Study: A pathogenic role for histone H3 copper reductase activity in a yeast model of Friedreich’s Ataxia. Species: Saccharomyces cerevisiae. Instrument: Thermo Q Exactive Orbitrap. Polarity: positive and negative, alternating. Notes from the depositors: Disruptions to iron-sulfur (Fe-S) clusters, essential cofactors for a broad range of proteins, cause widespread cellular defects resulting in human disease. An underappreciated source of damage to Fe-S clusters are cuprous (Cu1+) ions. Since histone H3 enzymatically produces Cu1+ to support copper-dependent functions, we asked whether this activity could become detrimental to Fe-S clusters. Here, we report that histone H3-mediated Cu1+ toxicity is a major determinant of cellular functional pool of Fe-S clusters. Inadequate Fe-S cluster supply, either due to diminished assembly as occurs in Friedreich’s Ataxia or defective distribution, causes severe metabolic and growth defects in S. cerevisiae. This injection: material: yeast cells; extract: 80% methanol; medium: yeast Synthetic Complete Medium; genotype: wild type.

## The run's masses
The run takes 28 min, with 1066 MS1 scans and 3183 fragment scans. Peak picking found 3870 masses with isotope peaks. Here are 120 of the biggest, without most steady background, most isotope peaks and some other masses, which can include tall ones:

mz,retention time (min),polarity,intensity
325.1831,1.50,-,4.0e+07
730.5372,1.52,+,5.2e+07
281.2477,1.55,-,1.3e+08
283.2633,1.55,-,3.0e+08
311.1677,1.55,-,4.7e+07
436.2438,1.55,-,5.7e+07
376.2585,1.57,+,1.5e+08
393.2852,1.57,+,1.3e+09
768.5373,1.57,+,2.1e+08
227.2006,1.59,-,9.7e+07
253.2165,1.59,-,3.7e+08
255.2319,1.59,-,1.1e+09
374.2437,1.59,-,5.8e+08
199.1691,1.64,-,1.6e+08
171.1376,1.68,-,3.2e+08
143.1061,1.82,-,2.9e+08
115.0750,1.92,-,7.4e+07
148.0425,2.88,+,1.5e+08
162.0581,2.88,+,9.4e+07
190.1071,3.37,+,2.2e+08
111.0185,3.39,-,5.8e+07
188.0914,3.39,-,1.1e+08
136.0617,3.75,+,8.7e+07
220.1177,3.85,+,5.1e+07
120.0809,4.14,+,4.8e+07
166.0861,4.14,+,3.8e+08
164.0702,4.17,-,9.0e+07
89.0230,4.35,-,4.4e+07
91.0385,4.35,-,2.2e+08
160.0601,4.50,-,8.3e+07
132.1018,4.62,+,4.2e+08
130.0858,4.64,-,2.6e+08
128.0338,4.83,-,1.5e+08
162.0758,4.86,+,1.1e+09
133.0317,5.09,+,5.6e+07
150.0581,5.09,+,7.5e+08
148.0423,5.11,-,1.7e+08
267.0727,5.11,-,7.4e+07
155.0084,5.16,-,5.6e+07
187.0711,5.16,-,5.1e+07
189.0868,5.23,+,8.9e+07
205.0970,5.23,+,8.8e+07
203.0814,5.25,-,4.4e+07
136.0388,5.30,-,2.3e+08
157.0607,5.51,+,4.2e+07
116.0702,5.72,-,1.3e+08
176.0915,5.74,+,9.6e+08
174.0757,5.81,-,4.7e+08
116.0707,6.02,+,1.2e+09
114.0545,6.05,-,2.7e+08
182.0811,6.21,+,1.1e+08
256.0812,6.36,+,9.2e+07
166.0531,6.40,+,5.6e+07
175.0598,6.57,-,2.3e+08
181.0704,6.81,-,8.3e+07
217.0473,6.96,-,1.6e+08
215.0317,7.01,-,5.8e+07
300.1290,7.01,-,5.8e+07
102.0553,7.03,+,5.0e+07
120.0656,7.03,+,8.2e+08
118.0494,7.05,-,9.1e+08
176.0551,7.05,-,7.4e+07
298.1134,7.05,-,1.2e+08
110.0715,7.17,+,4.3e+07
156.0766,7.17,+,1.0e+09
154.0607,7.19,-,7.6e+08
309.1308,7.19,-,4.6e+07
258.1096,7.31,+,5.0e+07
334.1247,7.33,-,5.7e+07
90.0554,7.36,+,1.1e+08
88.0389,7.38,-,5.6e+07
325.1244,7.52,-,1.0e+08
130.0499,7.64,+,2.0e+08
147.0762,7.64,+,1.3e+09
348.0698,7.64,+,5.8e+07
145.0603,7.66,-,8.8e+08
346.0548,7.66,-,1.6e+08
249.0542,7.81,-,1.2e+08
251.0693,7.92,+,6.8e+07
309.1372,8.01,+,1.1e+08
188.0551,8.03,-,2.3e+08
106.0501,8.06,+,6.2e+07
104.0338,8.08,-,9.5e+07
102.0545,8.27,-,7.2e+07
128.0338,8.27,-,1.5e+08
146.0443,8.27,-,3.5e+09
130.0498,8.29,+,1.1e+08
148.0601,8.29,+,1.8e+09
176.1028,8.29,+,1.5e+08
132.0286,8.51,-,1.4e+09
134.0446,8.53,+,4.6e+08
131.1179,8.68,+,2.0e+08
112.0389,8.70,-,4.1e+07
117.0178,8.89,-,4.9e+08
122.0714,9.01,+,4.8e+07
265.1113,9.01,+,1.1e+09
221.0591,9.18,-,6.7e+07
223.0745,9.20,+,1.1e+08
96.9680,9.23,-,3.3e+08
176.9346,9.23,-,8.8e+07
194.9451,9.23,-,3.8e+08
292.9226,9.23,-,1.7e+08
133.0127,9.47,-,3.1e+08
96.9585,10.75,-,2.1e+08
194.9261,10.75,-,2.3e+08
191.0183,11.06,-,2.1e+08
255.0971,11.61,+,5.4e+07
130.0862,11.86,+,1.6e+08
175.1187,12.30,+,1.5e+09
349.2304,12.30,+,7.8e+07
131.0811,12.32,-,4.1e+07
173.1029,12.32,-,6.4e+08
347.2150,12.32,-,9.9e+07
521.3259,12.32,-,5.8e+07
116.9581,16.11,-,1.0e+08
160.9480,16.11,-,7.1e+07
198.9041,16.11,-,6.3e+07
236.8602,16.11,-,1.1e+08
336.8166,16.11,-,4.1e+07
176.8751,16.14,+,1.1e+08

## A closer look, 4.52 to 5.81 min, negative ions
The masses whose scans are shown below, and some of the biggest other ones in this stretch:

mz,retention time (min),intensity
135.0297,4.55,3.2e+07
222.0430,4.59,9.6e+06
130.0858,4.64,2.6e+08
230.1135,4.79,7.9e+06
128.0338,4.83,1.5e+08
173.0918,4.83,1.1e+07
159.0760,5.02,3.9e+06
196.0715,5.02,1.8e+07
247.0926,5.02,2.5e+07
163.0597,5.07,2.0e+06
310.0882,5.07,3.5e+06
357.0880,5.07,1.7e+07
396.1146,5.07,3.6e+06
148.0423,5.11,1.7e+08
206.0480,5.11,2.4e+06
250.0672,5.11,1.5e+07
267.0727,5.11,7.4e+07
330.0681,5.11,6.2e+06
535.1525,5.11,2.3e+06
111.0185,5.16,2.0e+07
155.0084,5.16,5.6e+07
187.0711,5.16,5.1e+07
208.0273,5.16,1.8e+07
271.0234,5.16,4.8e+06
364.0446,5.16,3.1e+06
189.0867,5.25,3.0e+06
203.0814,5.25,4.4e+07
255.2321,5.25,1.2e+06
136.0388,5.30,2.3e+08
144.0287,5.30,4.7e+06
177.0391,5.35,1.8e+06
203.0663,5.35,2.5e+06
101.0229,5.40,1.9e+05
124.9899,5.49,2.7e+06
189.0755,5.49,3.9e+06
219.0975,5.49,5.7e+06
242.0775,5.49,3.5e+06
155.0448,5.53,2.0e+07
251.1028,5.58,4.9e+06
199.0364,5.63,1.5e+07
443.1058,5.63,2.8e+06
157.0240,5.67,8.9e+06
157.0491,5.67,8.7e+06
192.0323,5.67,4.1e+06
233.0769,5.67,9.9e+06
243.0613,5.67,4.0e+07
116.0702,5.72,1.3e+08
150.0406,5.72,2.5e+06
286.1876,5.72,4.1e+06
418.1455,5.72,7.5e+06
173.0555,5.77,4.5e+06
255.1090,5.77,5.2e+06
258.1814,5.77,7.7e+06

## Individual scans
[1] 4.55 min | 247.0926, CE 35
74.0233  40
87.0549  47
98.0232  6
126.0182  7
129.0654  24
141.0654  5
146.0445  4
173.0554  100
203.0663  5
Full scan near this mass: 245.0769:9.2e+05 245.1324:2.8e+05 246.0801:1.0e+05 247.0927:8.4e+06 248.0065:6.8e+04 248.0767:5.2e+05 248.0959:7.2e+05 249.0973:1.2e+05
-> The ion is C9H15N2O6-.

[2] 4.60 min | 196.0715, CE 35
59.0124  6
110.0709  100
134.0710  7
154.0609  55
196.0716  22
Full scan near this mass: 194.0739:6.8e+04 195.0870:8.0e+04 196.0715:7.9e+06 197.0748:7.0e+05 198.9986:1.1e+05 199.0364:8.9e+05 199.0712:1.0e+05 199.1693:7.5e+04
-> Putatively N-Acetylhistidine (C8H11N3O3, [M-H]-): CC(=O)NC(Cc1cnc[nH]1)C(=O)O No standard was run, so an isomer is possible.
Fragment ions: 154.0609 = C6H8N3O2- (loss of C2H2O) | 196.0716 = precursor

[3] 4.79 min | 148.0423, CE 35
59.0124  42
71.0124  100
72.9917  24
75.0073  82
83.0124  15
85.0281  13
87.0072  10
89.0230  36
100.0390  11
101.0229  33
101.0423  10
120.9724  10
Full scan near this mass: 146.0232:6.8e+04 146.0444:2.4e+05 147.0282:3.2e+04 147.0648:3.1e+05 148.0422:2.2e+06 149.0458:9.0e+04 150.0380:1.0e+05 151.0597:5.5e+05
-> Best ion formula, uncertain: C5H10NO2S-. Much of the strong signal is not assigned to this ion.

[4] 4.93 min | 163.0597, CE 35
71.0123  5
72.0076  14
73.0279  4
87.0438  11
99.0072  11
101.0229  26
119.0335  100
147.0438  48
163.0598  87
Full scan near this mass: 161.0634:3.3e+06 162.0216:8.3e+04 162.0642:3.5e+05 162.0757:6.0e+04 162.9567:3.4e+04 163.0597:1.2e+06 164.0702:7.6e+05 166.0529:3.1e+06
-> Best ion formula, uncertain: C6H11O5-. This spectrum alone may not be enough to confirm it.

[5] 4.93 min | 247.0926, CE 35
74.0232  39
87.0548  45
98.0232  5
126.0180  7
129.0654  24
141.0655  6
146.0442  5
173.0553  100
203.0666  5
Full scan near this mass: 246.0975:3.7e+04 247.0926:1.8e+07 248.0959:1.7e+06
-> The ion is C9H15N2O6-.

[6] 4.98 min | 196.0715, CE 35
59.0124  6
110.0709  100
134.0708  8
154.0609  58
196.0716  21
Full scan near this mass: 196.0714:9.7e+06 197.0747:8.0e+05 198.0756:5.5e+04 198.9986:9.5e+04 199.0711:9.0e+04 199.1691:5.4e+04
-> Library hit: N-Acetylhistidine; C8H11N3O3; [M-H]-; CC(=O)NC(Cc1cnc[nH]1)C(=O)O.
Fragment ions: 154.0609 = C6H8N3O2- (loss of C2H2O) | 196.0716 = precursor

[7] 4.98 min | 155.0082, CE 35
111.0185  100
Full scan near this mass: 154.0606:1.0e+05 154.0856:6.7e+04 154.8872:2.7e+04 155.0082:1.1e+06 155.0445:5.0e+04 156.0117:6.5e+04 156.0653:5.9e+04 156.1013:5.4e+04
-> Best ion formula, uncertain: C5H3N2O4-. A better scan would help confirm this.

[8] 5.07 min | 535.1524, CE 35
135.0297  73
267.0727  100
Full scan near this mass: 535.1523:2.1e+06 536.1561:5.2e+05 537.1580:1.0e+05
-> The ion is C20H23N8O10-. Estimated probability 0.99. Class: Purine nucleosides.
Fragment ions: 135.0297 = C4H7O5-

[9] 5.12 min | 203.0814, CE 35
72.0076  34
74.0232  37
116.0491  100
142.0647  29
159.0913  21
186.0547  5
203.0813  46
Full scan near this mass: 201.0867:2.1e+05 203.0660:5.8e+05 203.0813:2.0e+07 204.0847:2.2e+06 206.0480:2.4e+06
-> Best ion formula, uncertain: C11H11N2O2-. This spectrum alone may not be enough to confirm it.

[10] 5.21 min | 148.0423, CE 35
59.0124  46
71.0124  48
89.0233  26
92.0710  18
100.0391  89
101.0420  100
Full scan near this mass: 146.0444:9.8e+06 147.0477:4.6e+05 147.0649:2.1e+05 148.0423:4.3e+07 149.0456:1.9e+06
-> Losses from the precursor: CH4S to 100.0391.

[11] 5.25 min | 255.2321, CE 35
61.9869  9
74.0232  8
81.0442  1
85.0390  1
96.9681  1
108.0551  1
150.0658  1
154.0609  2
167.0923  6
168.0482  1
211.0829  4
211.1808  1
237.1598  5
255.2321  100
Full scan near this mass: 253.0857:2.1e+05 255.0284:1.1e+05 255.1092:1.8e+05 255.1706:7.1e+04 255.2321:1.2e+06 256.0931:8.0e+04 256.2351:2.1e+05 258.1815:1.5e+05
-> Best ion formula, uncertain: C16H31O2-.

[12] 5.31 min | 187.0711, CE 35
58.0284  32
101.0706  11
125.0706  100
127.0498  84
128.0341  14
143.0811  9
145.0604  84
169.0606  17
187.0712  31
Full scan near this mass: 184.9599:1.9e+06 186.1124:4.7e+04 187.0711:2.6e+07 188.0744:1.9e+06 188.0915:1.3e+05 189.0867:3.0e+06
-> The ion is C7H11N2O4-.

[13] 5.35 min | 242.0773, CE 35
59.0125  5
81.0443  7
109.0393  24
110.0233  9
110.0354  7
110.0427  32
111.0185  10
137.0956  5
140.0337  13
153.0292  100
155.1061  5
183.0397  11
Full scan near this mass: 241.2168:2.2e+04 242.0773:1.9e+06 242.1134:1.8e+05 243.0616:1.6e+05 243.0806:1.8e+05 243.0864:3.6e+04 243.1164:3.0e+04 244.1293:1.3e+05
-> [M-H]- of C9H13N3O5; best candidate, uncertain: NCC1OC(c2c[nH]c(=O)[nH]c2=O)C(O)C1O. Estimated probability 0.58.
Chance of each structure for C9H13N3O5 [M-H]-: NCC1OC(c2c[nH]c(=O)[nH]c2=O)C(O)C1O (0.58) | O=c1[nH]cc(C2NC(CO)C(O)C2O)c(=O)[nH]1 (0.08) | CC(=O)NCC(O)C(O)c1cc(=O)[nH][nH]c1=O (0.03) | something else (0.31)
Fragment ions: 110.0354 = C4H4N3O- | 153.0292 = C6H5N2O3- (loss of C3H7NO2) | 183.0397 = C7H7N2O4- (loss of C2H5NO)

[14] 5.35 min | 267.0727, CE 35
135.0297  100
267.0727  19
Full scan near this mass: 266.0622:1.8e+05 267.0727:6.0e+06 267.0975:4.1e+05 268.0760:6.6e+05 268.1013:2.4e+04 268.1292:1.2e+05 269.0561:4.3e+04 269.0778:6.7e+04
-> Likely Inosine, O=c1nc[nH]c2c1ncn2C1OC(CO)C(O)C1O (C10H12N4O5, [M-H]-). Estimated probability 0.74.
Chance of each structure for C10H12N4O5 [M-H]-: Inosine, O=c1nc[nH]c2c1ncn2C1OC(CO)C(O)C1O (0.74) | Allopurinol riboside, OCC1OC(n2ncc3c(O)ncnc32)C(O)C1O (0.06) | something else (0.20)
Fragment ions: 135.0297 = C4H7O5- | 267.0727 = precursor

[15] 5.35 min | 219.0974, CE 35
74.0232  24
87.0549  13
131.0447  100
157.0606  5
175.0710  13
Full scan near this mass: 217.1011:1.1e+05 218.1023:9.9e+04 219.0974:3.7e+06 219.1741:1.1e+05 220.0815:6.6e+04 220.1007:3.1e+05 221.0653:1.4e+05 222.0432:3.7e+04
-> The ion is C8H15N2O5-. This ion alone may not settle the call.

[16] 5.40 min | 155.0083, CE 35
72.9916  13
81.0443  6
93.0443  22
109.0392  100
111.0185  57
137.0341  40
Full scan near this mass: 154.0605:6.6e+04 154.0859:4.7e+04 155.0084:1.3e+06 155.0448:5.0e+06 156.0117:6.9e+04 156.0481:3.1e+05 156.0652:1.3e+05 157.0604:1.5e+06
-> Best ion formula, uncertain: C5H3N2O4-. This spectrum alone may not be enough to confirm it. Much of the strong signal is not assigned to this ion. The spectrum may be mixed.

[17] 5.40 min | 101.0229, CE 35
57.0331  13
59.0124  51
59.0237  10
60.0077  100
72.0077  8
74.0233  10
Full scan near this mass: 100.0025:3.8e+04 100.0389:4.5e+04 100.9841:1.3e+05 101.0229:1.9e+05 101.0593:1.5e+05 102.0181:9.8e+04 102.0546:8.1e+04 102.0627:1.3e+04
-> Losses from the precursor: C2H2O to 59.0124. The spectrum may be mixed.

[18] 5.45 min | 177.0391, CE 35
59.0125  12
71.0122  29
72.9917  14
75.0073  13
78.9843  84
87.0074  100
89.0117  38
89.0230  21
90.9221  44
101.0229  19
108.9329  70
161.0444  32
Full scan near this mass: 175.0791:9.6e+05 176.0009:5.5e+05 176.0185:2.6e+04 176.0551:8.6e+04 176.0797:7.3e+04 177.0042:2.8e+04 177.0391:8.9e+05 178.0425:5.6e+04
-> Best ion formula, uncertain: C6H9O6-. This spectrum alone may not be enough to confirm it. Much of the strong signal is not assigned to this ion.

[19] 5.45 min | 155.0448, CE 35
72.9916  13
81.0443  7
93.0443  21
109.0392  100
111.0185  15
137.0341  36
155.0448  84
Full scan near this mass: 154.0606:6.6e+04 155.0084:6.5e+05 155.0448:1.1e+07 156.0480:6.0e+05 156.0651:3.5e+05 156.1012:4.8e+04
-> Losses from the precursor: H2O to 137.0341, CH2O2 to 109.0392.

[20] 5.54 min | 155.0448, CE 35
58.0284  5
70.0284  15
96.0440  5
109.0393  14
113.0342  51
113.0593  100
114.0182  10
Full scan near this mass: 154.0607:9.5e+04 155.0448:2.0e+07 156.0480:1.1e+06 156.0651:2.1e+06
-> Losses from the precursor: C2H2O to 113.0342, CH2O2 to 109.0393.

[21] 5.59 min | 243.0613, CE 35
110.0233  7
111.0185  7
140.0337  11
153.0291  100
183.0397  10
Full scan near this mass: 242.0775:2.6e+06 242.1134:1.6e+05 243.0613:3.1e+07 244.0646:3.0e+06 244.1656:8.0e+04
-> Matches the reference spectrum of Pseudouridine. Formula C9H12N2O6, ion [M-H]-, structure OC1C(CO)OC(c2cnc(O)nc2O)C1O. Isomers are not excluded. (Nucleosides, nucleotides, and analogues > Nucleoside and nucleotide analogues).
Fragment ions: 183.0397 = C7H7N2O4- (loss of C2H4O2)

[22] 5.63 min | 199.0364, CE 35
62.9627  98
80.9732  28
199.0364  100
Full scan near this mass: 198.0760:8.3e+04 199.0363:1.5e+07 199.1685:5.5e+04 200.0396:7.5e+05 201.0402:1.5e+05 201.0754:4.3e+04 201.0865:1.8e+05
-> Best ion formula, uncertain: C5H12O6P-.

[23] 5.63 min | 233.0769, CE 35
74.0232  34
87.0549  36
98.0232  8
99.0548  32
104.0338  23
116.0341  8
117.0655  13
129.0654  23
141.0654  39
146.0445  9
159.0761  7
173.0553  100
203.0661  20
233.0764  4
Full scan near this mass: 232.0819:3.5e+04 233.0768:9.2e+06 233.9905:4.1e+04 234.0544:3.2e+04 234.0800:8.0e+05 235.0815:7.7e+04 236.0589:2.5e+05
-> Best ion formula, uncertain: C8H13N2O6-. This ion alone may not settle the call.

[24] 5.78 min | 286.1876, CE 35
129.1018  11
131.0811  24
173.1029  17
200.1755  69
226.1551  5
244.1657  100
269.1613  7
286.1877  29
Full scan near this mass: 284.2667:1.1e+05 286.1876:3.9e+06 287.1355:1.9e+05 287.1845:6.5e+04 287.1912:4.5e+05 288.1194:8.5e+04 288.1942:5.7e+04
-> Ion C12H24N5O3-, likely [M-H]- of C12H25N5O3; structure open. Estimated probability 0.94. Class: Carboxylic acids and derivatives.
Chance of each structure for C12H25N5O3 [M-H]-: LR dipeptide, CC(C)CC(N)C(=O)NC(CCCN=C(N)N)C(=O)O (0.09) | isoleucylarginine, CCC(C)C(N)C(=O)NC(CCCN=C(N)N)C(=O)O (0.06) | something else (0.85)
Fragment ions: 173.1029 = C6H13N4O2- | 200.1755 = C10H22N3O- (loss of C2H2N2O2) | 226.1551 = C11H20N3O2- (loss of CH4N2O) | 244.1657 = C11H22N3O3- (loss of CH2N2) | 269.1613 = C12H21N4O3- (loss of NH3) | 286.1877 = precursor

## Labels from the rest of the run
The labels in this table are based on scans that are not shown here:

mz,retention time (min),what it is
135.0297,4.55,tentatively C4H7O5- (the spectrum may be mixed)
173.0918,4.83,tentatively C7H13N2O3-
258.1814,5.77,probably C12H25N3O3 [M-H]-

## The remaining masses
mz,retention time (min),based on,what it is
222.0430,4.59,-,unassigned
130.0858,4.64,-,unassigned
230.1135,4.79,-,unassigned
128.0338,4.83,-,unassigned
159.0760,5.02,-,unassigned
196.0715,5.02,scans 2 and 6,"putatively N-Acetylhistidine, C8H11N3O3 [M-H]-"
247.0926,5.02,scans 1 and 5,probably C9H15N2O6-
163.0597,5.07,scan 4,tentatively C6H11O5-
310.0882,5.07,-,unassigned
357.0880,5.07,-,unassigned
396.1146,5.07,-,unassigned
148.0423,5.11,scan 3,tentatively C5H10NO2S- (the spectrum may be mixed)
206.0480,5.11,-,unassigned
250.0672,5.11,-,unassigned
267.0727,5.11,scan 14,"likely Inosine, C10H12N4O5 [M-H]-"
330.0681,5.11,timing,probably [M+NO3]- of the molecule that gives 267.0727 (likely Inosine)
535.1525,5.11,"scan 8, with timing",probably [2M-H]- of the molecule that gives 267.0727 (likely Inosine)
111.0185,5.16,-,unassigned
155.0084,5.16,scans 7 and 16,tentatively C5H3N2O4-
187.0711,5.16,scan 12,probably C7H11N2O4-
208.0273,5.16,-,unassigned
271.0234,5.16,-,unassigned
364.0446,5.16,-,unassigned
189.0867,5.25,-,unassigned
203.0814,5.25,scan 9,tentatively C11H11N2O2-
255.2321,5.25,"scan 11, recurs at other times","tentatively C16H31O2- (perhaps background, or a peak's tail)"
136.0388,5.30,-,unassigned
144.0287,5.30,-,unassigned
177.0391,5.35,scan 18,tentatively C6H9O6- (the spectrum may be mixed)
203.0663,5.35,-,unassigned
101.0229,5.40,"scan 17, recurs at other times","unassigned (perhaps background, or a peak's tail)"
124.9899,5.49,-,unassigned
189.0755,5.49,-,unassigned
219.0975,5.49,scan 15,probably C8H15N2O5-
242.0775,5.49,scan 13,"tentatively NCC1OC(c2c[nH]c(=O)[nH]c2=O)C(O)C1O, C9H13N3O5 [M-H]-"
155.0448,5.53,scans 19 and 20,unassigned
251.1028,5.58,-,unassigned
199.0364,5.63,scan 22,tentatively C5H12O6P-
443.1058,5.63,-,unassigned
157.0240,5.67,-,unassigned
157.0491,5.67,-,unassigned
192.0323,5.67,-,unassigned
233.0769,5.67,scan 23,tentatively C8H13N2O6-
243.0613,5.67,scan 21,"putatively Pseudouridine, C9H12N2O6 [M-H]-"
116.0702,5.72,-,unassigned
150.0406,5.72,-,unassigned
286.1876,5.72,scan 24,probably C12H25N5O3 [M-H]-
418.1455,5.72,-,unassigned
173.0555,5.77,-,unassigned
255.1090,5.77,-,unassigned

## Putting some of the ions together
- At 5.11 min, 3 masses probably come from one molecule, likely Inosine (C10H12N4O5): 267.0727 [M-H]-, 330.0681 [M+NO3]- and 535.1525 [2M-H]-.